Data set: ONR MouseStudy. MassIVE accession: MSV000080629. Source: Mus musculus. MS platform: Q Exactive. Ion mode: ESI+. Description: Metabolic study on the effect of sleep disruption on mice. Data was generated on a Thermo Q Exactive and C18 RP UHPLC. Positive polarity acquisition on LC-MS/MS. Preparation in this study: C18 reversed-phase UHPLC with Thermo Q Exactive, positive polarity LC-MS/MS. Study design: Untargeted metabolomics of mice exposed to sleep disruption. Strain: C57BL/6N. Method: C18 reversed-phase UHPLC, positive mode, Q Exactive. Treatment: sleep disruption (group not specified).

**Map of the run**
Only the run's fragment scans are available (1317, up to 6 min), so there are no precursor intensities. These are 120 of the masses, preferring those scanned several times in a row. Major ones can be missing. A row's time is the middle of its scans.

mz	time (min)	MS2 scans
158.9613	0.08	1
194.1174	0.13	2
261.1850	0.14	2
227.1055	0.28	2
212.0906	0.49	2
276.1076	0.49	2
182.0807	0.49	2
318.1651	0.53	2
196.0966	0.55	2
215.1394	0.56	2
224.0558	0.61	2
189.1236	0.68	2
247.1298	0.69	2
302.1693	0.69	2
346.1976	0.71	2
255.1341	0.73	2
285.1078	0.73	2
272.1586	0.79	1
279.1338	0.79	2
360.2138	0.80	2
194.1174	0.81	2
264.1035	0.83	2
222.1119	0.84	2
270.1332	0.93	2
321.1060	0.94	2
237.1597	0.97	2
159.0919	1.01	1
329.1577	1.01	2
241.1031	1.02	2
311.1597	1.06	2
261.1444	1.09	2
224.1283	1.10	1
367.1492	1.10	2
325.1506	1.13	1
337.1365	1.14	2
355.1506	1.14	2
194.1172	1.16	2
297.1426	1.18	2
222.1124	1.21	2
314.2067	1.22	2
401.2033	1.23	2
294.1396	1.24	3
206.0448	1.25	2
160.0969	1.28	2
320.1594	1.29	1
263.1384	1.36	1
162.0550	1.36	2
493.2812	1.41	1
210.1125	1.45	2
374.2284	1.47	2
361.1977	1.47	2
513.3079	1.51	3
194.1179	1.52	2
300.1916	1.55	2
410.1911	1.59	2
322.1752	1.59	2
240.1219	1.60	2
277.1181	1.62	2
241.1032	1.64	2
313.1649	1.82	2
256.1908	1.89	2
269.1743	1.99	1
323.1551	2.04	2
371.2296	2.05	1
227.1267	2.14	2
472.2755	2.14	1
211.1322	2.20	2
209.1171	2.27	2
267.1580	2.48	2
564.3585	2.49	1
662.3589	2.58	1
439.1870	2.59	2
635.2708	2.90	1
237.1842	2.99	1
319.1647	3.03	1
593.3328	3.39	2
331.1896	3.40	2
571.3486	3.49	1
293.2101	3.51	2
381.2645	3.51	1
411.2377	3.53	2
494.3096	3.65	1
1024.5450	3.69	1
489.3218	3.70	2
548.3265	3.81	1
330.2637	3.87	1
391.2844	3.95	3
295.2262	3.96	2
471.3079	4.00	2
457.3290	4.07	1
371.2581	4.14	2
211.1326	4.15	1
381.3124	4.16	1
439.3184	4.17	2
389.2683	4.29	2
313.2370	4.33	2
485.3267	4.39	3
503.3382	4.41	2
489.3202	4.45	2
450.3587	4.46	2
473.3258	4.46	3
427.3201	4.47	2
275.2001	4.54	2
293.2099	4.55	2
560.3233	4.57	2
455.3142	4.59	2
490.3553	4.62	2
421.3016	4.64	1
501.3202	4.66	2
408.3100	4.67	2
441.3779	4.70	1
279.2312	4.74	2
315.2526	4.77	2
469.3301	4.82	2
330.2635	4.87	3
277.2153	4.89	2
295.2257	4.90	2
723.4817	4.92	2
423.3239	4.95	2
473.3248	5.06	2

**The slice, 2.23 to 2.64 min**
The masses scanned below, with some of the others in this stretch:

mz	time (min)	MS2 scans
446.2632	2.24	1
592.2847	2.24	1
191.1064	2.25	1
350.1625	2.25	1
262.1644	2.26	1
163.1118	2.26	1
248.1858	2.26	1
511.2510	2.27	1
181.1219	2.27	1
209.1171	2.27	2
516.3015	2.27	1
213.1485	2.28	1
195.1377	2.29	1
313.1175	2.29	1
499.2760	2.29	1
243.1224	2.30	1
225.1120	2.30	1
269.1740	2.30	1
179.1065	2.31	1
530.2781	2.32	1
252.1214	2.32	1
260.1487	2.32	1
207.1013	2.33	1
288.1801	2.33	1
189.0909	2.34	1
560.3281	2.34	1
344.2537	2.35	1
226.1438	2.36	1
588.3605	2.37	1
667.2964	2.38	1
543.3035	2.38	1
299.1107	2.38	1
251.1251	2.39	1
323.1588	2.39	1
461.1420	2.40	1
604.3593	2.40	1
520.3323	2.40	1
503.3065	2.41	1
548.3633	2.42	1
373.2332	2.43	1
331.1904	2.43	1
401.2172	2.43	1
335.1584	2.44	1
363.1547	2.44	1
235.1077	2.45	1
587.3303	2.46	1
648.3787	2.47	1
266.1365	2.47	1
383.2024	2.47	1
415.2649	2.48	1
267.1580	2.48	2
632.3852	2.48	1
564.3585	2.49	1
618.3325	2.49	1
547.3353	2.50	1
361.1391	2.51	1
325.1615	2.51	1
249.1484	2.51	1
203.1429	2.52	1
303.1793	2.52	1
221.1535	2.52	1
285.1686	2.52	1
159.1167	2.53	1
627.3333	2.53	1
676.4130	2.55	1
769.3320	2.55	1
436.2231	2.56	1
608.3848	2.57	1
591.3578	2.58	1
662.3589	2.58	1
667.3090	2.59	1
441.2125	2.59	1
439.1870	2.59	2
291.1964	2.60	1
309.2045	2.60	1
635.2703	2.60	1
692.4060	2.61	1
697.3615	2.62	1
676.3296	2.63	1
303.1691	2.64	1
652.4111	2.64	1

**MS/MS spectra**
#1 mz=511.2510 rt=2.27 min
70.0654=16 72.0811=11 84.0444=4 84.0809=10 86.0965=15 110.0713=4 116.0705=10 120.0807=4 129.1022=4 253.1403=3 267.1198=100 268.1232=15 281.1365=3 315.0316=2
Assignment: Small ions: 116.0705 C5H10NO2+, 86.0965 C5H12N+, 84.0809 C5H10N+, 72.0811 C4H10N+, 70.0654 C4H8N+. Formula: undetermined. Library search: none.

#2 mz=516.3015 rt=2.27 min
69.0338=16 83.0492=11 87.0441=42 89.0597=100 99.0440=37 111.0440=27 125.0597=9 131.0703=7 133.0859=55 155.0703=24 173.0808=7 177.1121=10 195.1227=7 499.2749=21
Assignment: Tentative composition C22H46NO12+. (p = 0.69).
Peak assignments: 499.2749: C22H43O12+ loss of NH3; 195.1227: C8H19O5+; 177.1121: C8H17O4+; 173.0808: C8H13O4+; 155.0703: C8H11O3+; 133.0859: C6H13O3+; 131.0703: C6H11O3+; 125.0597: C7H9O2+; 111.0440: C6H7O2+; 99.0440: C5H7O2+; 89.0597: C4H9O2+; 87.0441: C4H7O2+; 83.0492: C5H7O+; 69.0338: C4H5O+
Chance of each structure for C22H42O12 [M+NH4]+: OCCOCCOCCOCCOC1COC2C(OCCOCCOCCOCCO)COC12 (0.28); O=C(CCCCC(=O)OCCOCCOCCOCCO)OCCOCCOCCOCCO (0.06); OCCOCCOCCOCCOCCOC1COC2C(OCCOCCOCCO)COC12 (in silico) (0.03); not listed (0.63)

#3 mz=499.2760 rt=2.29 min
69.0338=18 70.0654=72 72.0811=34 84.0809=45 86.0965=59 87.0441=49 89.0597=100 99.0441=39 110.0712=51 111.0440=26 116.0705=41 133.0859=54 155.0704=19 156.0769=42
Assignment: Small ions: 155.0704 C8H11O3+, 133.0859 C6H13O3+, 116.0705 C5H10NO2+, 110.0712 C5H8N3+, 99.0441 C5H7O2+, 89.0597 C4H9O2+, 87.0441 C4H7O2+, 86.0965 C5H12N+, 84.0809 C5H10N+, 72.0811 C4H10N+, 70.0654 C4H8N+, 69.0338 C4H5O+. Ranked ion formulas (unconfirmed): C23H39N4O8+ 0.15. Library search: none.

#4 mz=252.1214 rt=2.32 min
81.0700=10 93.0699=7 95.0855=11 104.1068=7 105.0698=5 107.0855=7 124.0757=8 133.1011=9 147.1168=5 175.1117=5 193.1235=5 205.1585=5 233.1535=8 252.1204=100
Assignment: Tentative composition C11H19NNaO4+. Another ion of the same compound would help confirm this. (p = 0.90).
Peak assignments: 252.1204: precursor; 133.1011: C10H13+; 124.0757: C7H10NO+ loss of C4H9NaO3; 107.0855: C8H11+ loss of C3H8NNaO4; 105.0698: C8H9+; 104.1068: C5H14NO+ loss of C6H5NaO3; 95.0855: C7H11+ loss of C4H8NNaO4; 93.0699: C7H9+ loss of C4H10NNaO4; 81.0700: C6H9+ loss of C5H10NNaO4

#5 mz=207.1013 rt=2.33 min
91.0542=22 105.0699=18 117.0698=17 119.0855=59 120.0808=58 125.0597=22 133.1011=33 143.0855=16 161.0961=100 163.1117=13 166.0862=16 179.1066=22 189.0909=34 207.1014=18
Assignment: Losses from the precursor: H2O to 189.0909, CO to 179.1066, CH2O2 to 161.0961, C2H2O3 to 133.1011. Small ions: 143.0855 C11H11+, 133.1011 C10H13+, 119.0855 C9H11+, 117.0698 C9H9+, 105.0699 C8H9+, 91.0542 C7H7+. Formula: undetermined. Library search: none.

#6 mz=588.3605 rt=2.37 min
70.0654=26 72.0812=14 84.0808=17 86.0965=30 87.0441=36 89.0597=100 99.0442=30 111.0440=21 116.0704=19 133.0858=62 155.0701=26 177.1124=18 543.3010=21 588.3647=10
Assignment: Tentative composition C26H54NO13+. This scan alone may not settle the call. (p = 0.88).
Peak assignments: 588.3647: precursor; 543.3010: C24H47O13+ loss of C2H7N; 177.1124: C8H17O4+; 155.0701: C8H11O3+; 133.0858: C6H13O3+; 111.0440: C6H7O2+; 99.0442: C5H7O2+; 89.0597: C4H9O2+; 87.0441: C4H7O2+

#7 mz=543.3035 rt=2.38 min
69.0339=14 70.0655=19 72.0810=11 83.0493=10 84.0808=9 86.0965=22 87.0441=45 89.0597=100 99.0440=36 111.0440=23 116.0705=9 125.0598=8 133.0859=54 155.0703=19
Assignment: Small ions: 155.0703 C8H11O3+, 125.0598 C7H9O2+, 116.0705 C5H10NO2+, 89.0597 C4H9O2+, 87.0441 C4H7O2+, 86.0965 C5H12N+, 84.0808 C5H10N+, 83.0493 C5H7O+, 72.0810 C4H10N+, 70.0655 C4H8N+, 69.0339 C4H5O+. Formula: undetermined. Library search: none.

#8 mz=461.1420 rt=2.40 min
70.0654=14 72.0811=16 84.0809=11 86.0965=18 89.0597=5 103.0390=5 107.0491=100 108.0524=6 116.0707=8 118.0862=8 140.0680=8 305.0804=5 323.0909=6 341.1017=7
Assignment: Small ions: 118.0862 C5H12NO2+, 116.0707 C5H10NO2+, 103.0390 C4H7O3+, 86.0965 C5H12N+, 84.0809 C5H10N+, 72.0811 C4H10N+, 70.0654 C4H8N+. Formula: undetermined. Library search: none.

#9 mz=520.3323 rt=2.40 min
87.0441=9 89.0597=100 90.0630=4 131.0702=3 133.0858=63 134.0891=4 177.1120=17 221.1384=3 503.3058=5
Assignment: undecaethylene glycol, C22H46O12, [M+NH4]+, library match (level 2). SMILES OCCOCCOCCOCCOCCOCCOCCOCCOCCOCCOCCO.
Peak assignments: 503.3058: C22H47O12+ loss of NH3; 221.1384: C10H21O5+; 177.1120: C8H17O4+; 133.0858: C6H13O3+; 131.0702: C6H11O3+; 89.0597: C4H9O2+; 87.0441: C4H7O2+

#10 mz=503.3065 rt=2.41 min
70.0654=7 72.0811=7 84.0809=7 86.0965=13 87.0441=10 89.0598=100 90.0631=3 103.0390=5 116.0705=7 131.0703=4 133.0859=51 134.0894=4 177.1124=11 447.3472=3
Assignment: Appears at about the same time as scan 9, and the two masses fit one molecule, C22H46O12, as [M+NH4]+ there and [M+H]+ here. Without that clue: Small ions: 116.0705 C5H10NO2+, 103.0390 C4H7O3+, 89.0598 C4H9O2+, 87.0441 C4H7O2+, 86.0965 C5H12N+, 84.0809 C5H10N+, 72.0811 C4H10N+, 70.0654 C4H8N+. Ranked ion formulas (unconfirmed): C23H43N4O8+ 0.13. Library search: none.

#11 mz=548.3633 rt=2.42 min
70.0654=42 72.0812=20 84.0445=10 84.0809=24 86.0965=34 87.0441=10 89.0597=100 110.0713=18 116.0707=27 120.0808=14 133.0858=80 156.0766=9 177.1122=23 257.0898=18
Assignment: Tentative composition C24H54NO12+. (p = 0.66).
Peak assignments: 257.0898: C11H15NO6+•; 177.1122: C8H17O4+; 133.0858: C6H13O3+; 120.0808: C8H10N+; 116.0707: C5H10NO2+; 89.0597: C4H9O2+; 87.0441: C4H7O2+; 86.0965: C5H12N+; 84.0809: C5H10N+; 84.0445: C4H6NO+; 72.0812: C4H10N+; 70.0654: C4H8N+

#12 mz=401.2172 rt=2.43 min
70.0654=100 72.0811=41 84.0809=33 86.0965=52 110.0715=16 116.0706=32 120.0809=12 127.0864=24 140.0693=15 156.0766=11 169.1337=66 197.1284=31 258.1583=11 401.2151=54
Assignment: Small ions: 169.1337 C9H17N2O+, 156.0766 C6H10N3O2+, 120.0809 C8H10N+, 116.0706 C5H10NO2+, 86.0965 C5H12N+, 84.0809 C5H10N+, 72.0811 C4H10N+, 70.0654 C4H8N+. Ranked ion formulas (unconfirmed): C21H29N4O4+ 0.09. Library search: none.

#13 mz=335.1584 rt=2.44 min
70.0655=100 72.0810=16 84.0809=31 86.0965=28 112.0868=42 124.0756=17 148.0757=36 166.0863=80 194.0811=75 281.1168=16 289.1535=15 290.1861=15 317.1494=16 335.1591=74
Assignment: Tentative composition C17H23N2O5+. This scan alone may not settle the call. (p = 0.73).
Peak assignments: 335.1591: precursor; 317.1494: C17H21N2O4+ loss of H2O; 289.1535: C16H21N2O3+ loss of CH2O2; 194.0811: C10H12NO3+ loss of C7H11NO2; 166.0863: C9H12NO2+ loss of C8H11NO3; 148.0757: C9H10NO+ loss of C8H13NO4; 124.0756: C7H10NO+; 86.0965: C5H12N+; 84.0809: C5H10N+; 72.0810: C4H10N+; 70.0655: C4H8N+

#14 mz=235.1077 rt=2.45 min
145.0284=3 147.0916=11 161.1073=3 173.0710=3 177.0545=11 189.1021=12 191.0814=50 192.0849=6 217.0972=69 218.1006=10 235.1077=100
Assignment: Tentatively 4-(2-hydroxyethyl)-6,7-dimethyl-1H-quinoxaline-2,3-dione, Cc1cc2[nH]c(=O)c(=O)n(CCO)c2cc1C (C12H14N2O3, [M+H]+). (p = 0.60).
Peak assignments: 235.1077: precursor; 217.0972: C12H13N2O2+ loss of H2O; 191.0814: C10H11N2O2+ loss of C2H4O; 189.1021: C11H13N2O+ loss of CH2O2; 177.0545: C10H9O3+ loss of C2H6N2; 147.0916: C9H11N2+ loss of C3H4O3; 145.0284: C9H5O2+ loss of C3H10N2O
Chance of each structure for C12H14N2O3 [M+H]+: 4-(2-hydroxyethyl)-6,7-dimethyl-1H-quinoxaline-2,3-dione, Cc1cc2[nH]c(=O)c(=O)n(CCO)c2cc1C (0.60); 6-methyl-4-morpholin-4-yl-1H-furo[3,4-c]pyridin-3-one, Cc1cc2c(c(N3CCOCC3)n1)C(=O)OC2 (0.06); not listed (0.34)

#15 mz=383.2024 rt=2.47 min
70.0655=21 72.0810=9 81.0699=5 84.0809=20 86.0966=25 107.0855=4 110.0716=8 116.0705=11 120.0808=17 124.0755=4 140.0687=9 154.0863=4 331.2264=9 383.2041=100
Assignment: Small ions: 154.0863 C8H12NO2+, 120.0808 C8H10N+, 116.0705 C5H10NO2+, 107.0855 C8H11+, 86.0966 C5H12N+, 84.0809 C5H10N+, 81.0699 C6H9+, 72.0810 C4H10N+, 70.0655 C4H8N+. Formula: undetermined. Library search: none.

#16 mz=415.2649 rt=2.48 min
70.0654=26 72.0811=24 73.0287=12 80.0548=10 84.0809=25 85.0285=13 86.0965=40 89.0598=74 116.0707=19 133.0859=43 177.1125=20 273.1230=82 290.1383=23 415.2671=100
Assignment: Small ions: 133.0859 C6H13O3+, 116.0707 C5H10NO2+, 89.0598 C4H9O2+, 86.0965 C5H12N+, 85.0285 C4H5O2+, 84.0809 C5H10N+, 73.0287 C3H5O2+, 72.0811 C4H10N+, 70.0654 C4H8N+. Formula: undetermined. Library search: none.

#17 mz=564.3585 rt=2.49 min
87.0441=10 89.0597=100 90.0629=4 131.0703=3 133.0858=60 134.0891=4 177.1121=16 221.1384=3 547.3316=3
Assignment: [M+NH4]+, C24H50O13, OCCOCCOCCOCCOCCOCCOCCOCCOCCOCCOCCOCCO, dodecaethylene glycol [level 2].
Peak assignments: 547.3316: C24H51O13+ loss of NH3; 221.1384: C10H21O5+; 177.1121: C8H17O4+; 133.0858: C6H13O3+; 131.0703: C6H11O3+; 89.0597: C4H9O2+; 87.0441: C4H7O2+

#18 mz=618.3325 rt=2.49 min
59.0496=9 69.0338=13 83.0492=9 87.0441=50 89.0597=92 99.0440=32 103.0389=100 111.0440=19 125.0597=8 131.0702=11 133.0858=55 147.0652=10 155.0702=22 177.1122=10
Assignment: Likely formula C26H48O15 ([M+NH4]+, ion C26H52NO15+). (p = 0.93).
Peak assignments: 177.1122: C8H17O4+; 155.0702: C8H11O3+; 147.0652: C6H11O4+; 133.0858: C6H13O3+; 131.0702: C6H11O3+; 125.0597: C7H9O2+; 111.0440: C6H7O2+; 103.0389: C4H7O3+; 99.0440: C5H7O2+; 89.0597: C4H9O2+; 87.0441: C4H7O2+; 83.0492: C5H7O+; 69.0338: C4H5O+; 59.0496: C3H7O+

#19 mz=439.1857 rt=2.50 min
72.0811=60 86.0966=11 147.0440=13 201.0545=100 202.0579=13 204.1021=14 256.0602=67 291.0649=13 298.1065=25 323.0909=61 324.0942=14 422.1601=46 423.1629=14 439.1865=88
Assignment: Tentative composition C24H27N2O6+. (p = 0.88).
Peak assignments: 439.1865: precursor; 422.1601: C24H24NO6+ loss of NH3; 323.0909: C19H15O5+ loss of C5H12N2O; 298.1065: C17H16NO4+ loss of C7H11NO2; 291.0649: C18H11O4+ loss of C6H16N2O2; 256.0602: C14H10NO4+ loss of C10H17NO2; 204.1021: C12H14NO2+; 201.0545: C12H9O3+; 147.0440: C9H7O2+; 86.0966: C5H12N+; 72.0811: C4H10N+

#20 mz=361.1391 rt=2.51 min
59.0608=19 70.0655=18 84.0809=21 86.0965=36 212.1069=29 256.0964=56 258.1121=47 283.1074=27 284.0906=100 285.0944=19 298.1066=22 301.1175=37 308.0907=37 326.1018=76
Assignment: Tentative composition C18H21N2O6+. Another ion of the same compound would help confirm this. (p = 0.61).
Peak assignments: 326.1018: C18H16NO5+ loss of H2O + NH3; 308.0907: C18H14NO4+ loss of 2 H2O + NH3; 301.1175: C16H17N2O4+ loss of C2H4O2; 298.1066: C17H16NO4+ loss of CH5NO2; 284.0906: C16H14NO4+ loss of C2H7NO2; 283.1074: C16H15N2O3+ loss of C2H6O3; 258.1121: C15H16NO3+ loss of C3H5NO3; 256.0964: C15H14NO3+ loss of C3H7NO3; 212.1069: C14H14NO+ loss of C4H7NO5; 86.0965: C5H12N+; 84.0809: C5H10N+; 70.0655: C4H8N+; 59.0608: C2H7N2+

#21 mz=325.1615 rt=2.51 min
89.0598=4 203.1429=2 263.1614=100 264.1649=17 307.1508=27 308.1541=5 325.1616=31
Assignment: Likely formula C15H26O6 ([M+Na]+, ion C15H26NaO6+). (p = 0.98).
Peak assignments: 325.1616: precursor; 307.1508: C15H24NaO5+ loss of H2O; 263.1614: C14H24NaO3+ loss of CH2O3

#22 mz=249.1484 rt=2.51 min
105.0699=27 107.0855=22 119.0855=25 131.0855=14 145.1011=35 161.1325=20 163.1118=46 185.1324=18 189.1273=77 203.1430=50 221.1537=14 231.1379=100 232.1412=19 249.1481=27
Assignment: The ion is C15H21O3+. (p = 1.00). Class: Prenol lipids.
Peak assignments: 249.1481: precursor; 231.1379: C15H19O2+ loss of H2O; 221.1537: C14H21O2+ loss of CO; 203.1430: C14H19O+ loss of CH2O2; 189.1273: C13H17O+ loss of C2H4O2; 185.1324: C14H17+ loss of CH2O2 + H2O; 163.1118: C11H15O+ loss of C4H6O2; 161.1325: C12H17+ loss of C3H4O3; 145.1011: C11H13+ loss of C4H8O3; 131.0855: C10H11+ loss of C5H10O3; 119.0855: C9H11+ loss of C6H10O3; 107.0855: C8H11+ loss of C7H10O3; 105.0699: C8H9+ loss of C7H12O3

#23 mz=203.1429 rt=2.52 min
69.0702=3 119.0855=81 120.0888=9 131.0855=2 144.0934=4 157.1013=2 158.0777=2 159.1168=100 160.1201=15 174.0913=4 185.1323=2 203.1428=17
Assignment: The ion is C14H19O+. (p = 0.99).
Peak assignments: 203.1428: precursor; 159.1168: C12H15+ loss of C2H4O; 119.0855: C9H11+ loss of C5H8O

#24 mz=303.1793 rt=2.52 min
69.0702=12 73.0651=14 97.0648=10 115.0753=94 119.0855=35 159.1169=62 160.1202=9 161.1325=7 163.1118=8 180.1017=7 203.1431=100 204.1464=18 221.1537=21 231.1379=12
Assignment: Appears at about the same time as scan 21, and the two masses fit one molecule, C15H26O6, as [M+Na]+ there and [M+H]+ here. The ion is then C15H27O6+.
Peak assignments: 231.1379: C15H19O2+; 221.1537: C14H21O2+; 203.1431: C14H19O+; 163.1118: C11H15O+; 161.1325: C12H17+; 159.1169: C12H15+; 119.0855: C9H11+; 115.0753: C6H11O2+ loss of C9H16O4; 97.0648: C6H9O+; 73.0651: C4H9O+; 69.0702: C5H9+

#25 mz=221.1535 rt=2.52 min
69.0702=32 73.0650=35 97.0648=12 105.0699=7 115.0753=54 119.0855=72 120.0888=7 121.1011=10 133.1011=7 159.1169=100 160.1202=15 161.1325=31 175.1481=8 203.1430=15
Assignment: The ion is C14H21O2+. (p = 1.00).
Peak assignments: 203.1430: C14H19O+ loss of H2O; 175.1481: C13H19+ loss of CH2O2; 161.1325: C12H17+ loss of C2H4O2; 159.1169: C12H15+ loss of C2H6O2; 133.1011: C10H13+ loss of C4H8O2; 121.1011: C9H13+ loss of C5H8O2; 119.0855: C9H11+ loss of C5H10O2; 115.0753: C6H11O2+ loss of C8H10; 105.0699: C8H9+ loss of C6H12O2; 97.0648: C6H9O+ loss of C8H12O; 73.0650: C4H9O+ loss of C10H12O; 69.0702: C5H9+ loss of C9H12O2

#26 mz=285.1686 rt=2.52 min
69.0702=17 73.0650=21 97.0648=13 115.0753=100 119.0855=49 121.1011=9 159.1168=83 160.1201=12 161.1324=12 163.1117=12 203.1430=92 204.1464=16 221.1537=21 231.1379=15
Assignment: The ion is C15H25O5+. (p = 0.99).
Peak assignments: 231.1379: C15H19O2+ loss of 3 H2O; 221.1537: C14H21O2+ loss of CH2O2 + H2O; 203.1430: C14H19O+; 163.1117: C11H15O+ loss of C4H10O4; 161.1324: C12H17+ loss of C3H8O5; 159.1168: C12H15+; 121.1011: C9H13+ loss of C6H12O5; 119.0855: C9H11+ loss of C6H14O5; 115.0753: C6H11O2+ loss of C9H14O3; 97.0648: C6H9O+ loss of C9H16O4; 73.0650: C4H9O+; 69.0702: C5H9+

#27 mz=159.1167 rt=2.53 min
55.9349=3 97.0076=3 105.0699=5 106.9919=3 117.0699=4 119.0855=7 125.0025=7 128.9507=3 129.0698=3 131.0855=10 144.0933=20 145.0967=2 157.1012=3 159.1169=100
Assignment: Tentative composition C12H15+. (p = 0.54).
Peak assignments: 159.1169: precursor; 144.0933: C11H12+•; 131.0855: C10H11+ loss of C2H4; 129.0698: C10H9+ loss of C2H6; 119.0855: C9H11+ loss of C3H4; 117.0699: C9H9+ loss of C3H6; 105.0699: C8H9+ loss of C4H6

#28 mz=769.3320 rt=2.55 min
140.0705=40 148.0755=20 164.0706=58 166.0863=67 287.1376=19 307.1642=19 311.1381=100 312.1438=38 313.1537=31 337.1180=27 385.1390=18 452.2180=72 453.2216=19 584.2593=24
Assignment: Formula: undetermined. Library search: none.

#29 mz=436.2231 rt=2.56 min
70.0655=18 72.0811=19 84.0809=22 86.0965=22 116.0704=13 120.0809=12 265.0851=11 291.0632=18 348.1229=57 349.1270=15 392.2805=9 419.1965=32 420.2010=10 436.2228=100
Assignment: Likely formula C25H29N3O4 ([M+H]+, ion C25H30N3O4+). (p = 0.88).
Peak assignments: 436.2228: precursor; 419.1965: C25H27N2O4+ loss of NH3; 348.1229: C21H18NO4+ loss of C4H12N2; 291.0632: C16H9N3O3+•; 265.0851: C17H13O3+ loss of C8H17N3O; 120.0809: C8H10N+; 116.0704: C5H10NO2+; 86.0965: C5H12N+; 84.0809: C5H10N+; 72.0811: C4H10N+; 70.0655: C4H8N+
Chance of each structure for C25H29N3O4 [M+H]+: Cadabicine, O=C1C=Cc2ccc(O)c(c2)Oc2ccc(cc2)C=CC(=O)NCCCNCCCCN1 (0.22); O=C1C=Cc2ccc(cc2)Oc2cc(ccc2O)C=CC(=O)NCCCNCCCCN1 (in silico) (0.06); not listed (0.72)

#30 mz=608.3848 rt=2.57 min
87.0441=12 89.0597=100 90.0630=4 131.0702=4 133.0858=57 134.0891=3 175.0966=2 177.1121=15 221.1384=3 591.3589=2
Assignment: HO-PEG13-OH, C26H54O14, [M+NH4]+, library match (level 2). SMILES OCCOCCOCCOCCOCCOCCOCCOCCOCCOCCOCCOCCOCCO.
Peak assignments: 221.1384: C10H21O5+; 177.1121: C8H17O4+; 133.0858: C6H13O3+; 89.0597: C4H9O2+; 87.0441: C4H7O2+

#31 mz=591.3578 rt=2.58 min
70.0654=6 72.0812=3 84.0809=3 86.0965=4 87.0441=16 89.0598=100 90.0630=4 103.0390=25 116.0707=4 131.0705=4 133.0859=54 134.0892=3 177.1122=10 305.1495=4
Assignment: Appears at about the same time as scan 30, and the two masses fit one molecule, C26H54O14, as [M+NH4]+ there and [M+H]+ here. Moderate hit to HO-PEG13-OH, OCCOCCOCCOCCOCCOCCOCCOCCOCCOCCOCCOCCOCCO; C26H54O14 as [M+H]+. The formula is firmer than the structure.
Peak assignments: 177.1122: C8H17O4+; 133.0859: C6H13O3+; 131.0705: C6H11O3+; 89.0598: C4H9O2+; 87.0441: C4H7O2+

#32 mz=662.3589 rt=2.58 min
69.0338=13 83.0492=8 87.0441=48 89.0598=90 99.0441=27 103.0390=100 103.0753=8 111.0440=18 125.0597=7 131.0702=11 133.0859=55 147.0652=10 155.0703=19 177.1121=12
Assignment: Likely formula C28H52O16 ([M+NH4]+, ion C28H56NO16+). (p = 0.95).
Peak assignments: 177.1121: C8H17O4+; 155.0703: C8H11O3+; 147.0652: C6H11O4+; 133.0859: C6H13O3+; 131.0702: C6H11O3+; 125.0597: C7H9O2+; 111.0440: C6H7O2+; 103.0753: C5H11O2+; 103.0390: C4H7O3+; 99.0441: C5H7O2+; 89.0598: C4H9O2+; 87.0441: C4H7O2+; 83.0492: C5H7O+; 69.0338: C4H5O+

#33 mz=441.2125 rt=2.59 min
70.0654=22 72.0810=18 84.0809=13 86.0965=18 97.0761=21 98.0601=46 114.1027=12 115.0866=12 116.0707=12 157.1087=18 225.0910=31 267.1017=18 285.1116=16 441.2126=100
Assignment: Likely formula C23H28N4O5 ([M+H]+, ion C23H29N4O5+). (p = 0.76).
Peak assignments: 441.2126: precursor; 285.1116: C17H17O4+ loss of C6H12N4O; 267.1017: C17H15O3+ loss of C6H14N4O2; 225.0910: C15H13O2+; 157.1087: C6H13N4O+; 116.0707: C5H10NO2+; 115.0866: C5H11N2O+; 114.1027: C5H12N3+; 98.0601: C5H8NO+; 97.0761: C5H9N2+; 86.0965: C5H12N+; 84.0809: C5H10N+; 72.0810: C4H10N+; 70.0654: C4H8N+
Chance of each structure for C23H28N4O5 [M+H]+: N=C(N)NCCCCNC(=O)C1c2cc(CCC(=O)O)ccc2OC1c1ccc(O)cc1 (in silico) (0.13); N=C(N)NCCCCNC(=O)C1C(c2ccc(O)cc2)C(C(=O)O)C1c1ccc(O)cc1 (in silico) (0.03); not listed (0.84)

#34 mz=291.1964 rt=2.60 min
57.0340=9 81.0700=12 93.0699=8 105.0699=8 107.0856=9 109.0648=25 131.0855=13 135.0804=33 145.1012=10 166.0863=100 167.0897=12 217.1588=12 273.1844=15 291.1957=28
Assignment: The ion is C18H27O3+. Possibly formed in the source. (p = 1.00).
Peak assignments: 291.1957: precursor; 273.1844: C18H25O2+ loss of H2O; 217.1588: C15H21O+ loss of C3H6O2; 145.1012: C11H13+ loss of C7H14O3; 135.0804: C9H11O+ loss of C9H16O2; 131.0855: C10H11+ loss of C8H16O3; 109.0648: C7H9O+ loss of C11H18O2; 107.0856: C8H11+ loss of C10H16O3; 105.0699: C8H9+ loss of C10H18O3; 93.0699: C7H9+ loss of C11H18O3; 81.0700: C6H9+; 57.0340: C3H5O+

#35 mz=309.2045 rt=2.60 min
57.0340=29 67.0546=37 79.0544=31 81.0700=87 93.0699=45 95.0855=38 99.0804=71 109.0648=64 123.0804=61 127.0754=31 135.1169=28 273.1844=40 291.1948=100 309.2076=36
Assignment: Losses from the precursor: H2O to 291.1948, 2 H2O to 273.1844. Small ions: 135.1169 C10H15+, 127.0754 C7H11O2+, 95.0855 C7H11+, 93.0699 C7H9+, 81.0700 C6H9+, 79.0544 C6H7+, 67.0546 C5H7+, 57.0340 C3H5O+. Formula: undetermined. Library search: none.

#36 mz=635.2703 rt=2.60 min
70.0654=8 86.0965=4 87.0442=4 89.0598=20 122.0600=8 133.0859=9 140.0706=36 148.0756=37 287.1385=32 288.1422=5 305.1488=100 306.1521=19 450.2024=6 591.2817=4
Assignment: Likely formula C33H38N4O9 ([M+H]+, ion C33H39N4O9+). This scan alone may not settle the call. (p = 0.84).
Peak assignments: 450.2024: C25H28N3O5+ loss of C8H11NO4; 305.1488: C16H21N2O4+; 287.1385: C16H19N2O3+; 148.0756: C9H10NO+; 140.0706: C7H10NO2+; 122.0600: C7H8NO+; 86.0965: C5H12N+; 70.0654: C4H8N+

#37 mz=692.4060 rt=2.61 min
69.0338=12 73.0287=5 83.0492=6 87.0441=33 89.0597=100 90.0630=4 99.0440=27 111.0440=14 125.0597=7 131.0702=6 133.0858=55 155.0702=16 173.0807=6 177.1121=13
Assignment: Likely formula C30H58O16 ([M+NH4]+, ion C30H62NO16+). (p = 0.98).
Peak assignments: 177.1121: C8H17O4+; 173.0807: C8H13O4+; 155.0702: C8H11O3+; 133.0858: C6H13O3+; 131.0702: C6H11O3+; 125.0597: C7H9O2+; 111.0440: C6H7O2+; 99.0440: C5H7O2+; 89.0597: C4H9O2+; 87.0441: C4H7O2+; 83.0492: C5H7O+; 73.0287: C3H5O2+; 69.0338: C4H5O+

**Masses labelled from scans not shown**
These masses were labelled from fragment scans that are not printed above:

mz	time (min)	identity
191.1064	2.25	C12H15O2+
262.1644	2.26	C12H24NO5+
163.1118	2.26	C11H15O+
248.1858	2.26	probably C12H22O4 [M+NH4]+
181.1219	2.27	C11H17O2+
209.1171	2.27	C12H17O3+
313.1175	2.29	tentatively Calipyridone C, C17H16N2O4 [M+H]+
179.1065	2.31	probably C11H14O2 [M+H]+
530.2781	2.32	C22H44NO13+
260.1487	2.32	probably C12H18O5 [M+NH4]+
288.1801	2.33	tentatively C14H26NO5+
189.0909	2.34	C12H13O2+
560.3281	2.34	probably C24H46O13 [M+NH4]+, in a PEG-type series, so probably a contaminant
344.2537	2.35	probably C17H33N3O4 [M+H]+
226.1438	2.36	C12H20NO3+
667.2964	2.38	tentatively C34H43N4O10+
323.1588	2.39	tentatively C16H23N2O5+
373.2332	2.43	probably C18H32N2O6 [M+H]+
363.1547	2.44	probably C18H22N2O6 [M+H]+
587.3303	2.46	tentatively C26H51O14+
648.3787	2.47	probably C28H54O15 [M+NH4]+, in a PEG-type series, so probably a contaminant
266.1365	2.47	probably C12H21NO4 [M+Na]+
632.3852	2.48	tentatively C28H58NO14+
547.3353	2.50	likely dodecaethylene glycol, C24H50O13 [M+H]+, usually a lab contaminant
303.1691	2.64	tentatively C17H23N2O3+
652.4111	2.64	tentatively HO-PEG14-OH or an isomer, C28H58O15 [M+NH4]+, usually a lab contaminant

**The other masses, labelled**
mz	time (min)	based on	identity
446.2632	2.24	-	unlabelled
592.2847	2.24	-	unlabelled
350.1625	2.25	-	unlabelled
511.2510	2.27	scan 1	unlabelled
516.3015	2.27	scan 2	tentatively C22H46NO12+, in a PEG-type series, so probably a contaminant
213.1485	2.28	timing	probably [M+H-H2O]+ of the molecule that gives 248.1858 (C12H22O4)
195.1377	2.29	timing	probably [M+H-2H2O]+ of the molecule that gives 248.1858 (C12H22O4)
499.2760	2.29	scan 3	unlabelled
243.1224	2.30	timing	probably [M+H]+ of the molecule that gives 260.1487 (C12H18O5)
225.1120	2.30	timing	probably [M+H-H2O]+ of the molecule that gives 260.1487 (C12H18O5)
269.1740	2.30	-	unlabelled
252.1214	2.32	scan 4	tentatively C11H19NNaO4+
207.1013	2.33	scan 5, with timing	probably [M+H-2H2O]+ of the molecule that gives 260.1487 (C12H18O5)
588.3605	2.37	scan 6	tentatively C26H54NO13+
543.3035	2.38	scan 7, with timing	probably [M+H]+ of the molecule that gives 560.3281 (C24H46O13), in a PEG-type series, so probably a contaminant
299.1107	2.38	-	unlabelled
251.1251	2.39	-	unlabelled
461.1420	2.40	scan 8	unlabelled
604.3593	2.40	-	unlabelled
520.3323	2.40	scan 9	putatively undecaethylene glycol, C22H46O12 [M+NH4]+, usually a lab contaminant
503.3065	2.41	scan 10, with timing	probably [M+H]+ of the molecule that gives 520.3323 (putatively undecaethylene glycol), usually a lab contaminant
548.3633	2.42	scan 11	tentatively C24H54NO12+
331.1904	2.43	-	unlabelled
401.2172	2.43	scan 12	unlabelled
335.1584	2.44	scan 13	tentatively C17H23N2O5+
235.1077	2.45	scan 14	tentatively 4-(2-hydroxyethyl)-6,7-dimethyl-1H-quinoxaline-2,3-dione, C12H14N2O3 [M+H]+
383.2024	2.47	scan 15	unlabelled
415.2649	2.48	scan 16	unlabelled
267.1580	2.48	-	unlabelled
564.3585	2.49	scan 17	putatively dodecaethylene glycol, C24H50O13 [M+NH4]+, usually a lab contaminant
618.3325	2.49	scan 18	probably C26H48O15 [M+NH4]+, in a PEG-type series, so probably a contaminant
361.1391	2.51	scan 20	tentatively C18H21N2O6+
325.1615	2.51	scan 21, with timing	probably [M+Na]+ of the molecule that gives 303.1793 (C15H26O6)
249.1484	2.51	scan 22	C15H21O3+
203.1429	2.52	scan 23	C14H19O+
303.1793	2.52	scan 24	probably C15H26O6 [M+H]+
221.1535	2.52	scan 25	C14H21O2+
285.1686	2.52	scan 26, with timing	probably [M+H-H2O]+ of the molecule that gives 303.1793 (C15H26O6)
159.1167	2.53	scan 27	tentatively C12H15+
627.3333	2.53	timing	probably [2M+Na]+ of the molecule that gives 303.1793 (C15H26O6)
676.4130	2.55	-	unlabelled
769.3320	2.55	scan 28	unlabelled
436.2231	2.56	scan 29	probably C25H29N3O4 [M+H]+
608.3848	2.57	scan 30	putatively HO-PEG13-OH, C26H54O14 [M+NH4]+, usually a lab contaminant
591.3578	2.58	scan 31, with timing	probably [M+H]+ of the molecule that gives 608.3848 (putatively HO-PEG13-OH), usually a lab contaminant
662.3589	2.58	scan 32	probably C28H52O16 [M+NH4]+, in a PEG-type series, so probably a contaminant
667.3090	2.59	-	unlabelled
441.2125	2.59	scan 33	probably C23H28N4O5 [M+H]+
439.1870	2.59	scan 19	tentatively C24H27N2O6+
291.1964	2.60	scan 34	C18H27O3+
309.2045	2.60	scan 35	unlabelled
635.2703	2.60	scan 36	probably C33H38N4O9 [M+H]+
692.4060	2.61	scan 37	probably C30H58O16 [M+NH4]+, in a PEG-type series, so probably a contaminant
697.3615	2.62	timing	probably [M+Na]+ of the molecule that gives 692.4060 (C30H58O16), in a PEG-type series, so probably a contaminant
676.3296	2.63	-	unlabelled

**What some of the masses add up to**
- At 2.26 min, 3 masses probably come from one molecule, C12H22O4: 248.1858 [M+NH4]+, 213.1485 [M+H-H2O]+ and 195.1377 [M+H-2H2O]+.
- At 2.32 min, 4 masses probably come from one molecule, C12H18O5: 260.1487 [M+NH4]+, 243.1224 [M+H]+, 225.1120 [M+H-H2O]+ and 207.1013 [M+H-2H2O]+.
- At 2.34 min, 2 masses probably come from one molecule, C24H46O13, in a PEG-type series, so probably a contaminant: 560.3281 [M+NH4]+ and 543.3035 [M+H]+.
- At 2.40 min, 2 masses probably come from one molecule, putatively undecaethylene glycol (C22H46O12), usually a lab contaminant: 520.3323 [M+NH4]+ and 503.3065 [M+H]+.
- At 2.52 min, 4 masses probably come from one molecule, C15H26O6: 303.1793 [M+H]+, 325.1615 [M+Na]+, 285.1686 [M+H-H2O]+ and 627.3333 [2M+Na]+.
- At 2.57 min, 2 masses probably come from one molecule, putatively HO-PEG13-OH (C26H54O14), usually a lab contaminant: 608.3848 [M+NH4]+ and 591.3578 [M+H]+.
- At 2.61 min, 2 masses probably come from one molecule, C30H58O16, in a PEG-type series, so probably a contaminant: 692.4060 [M+NH4]+ and 697.3615 [M+Na]+.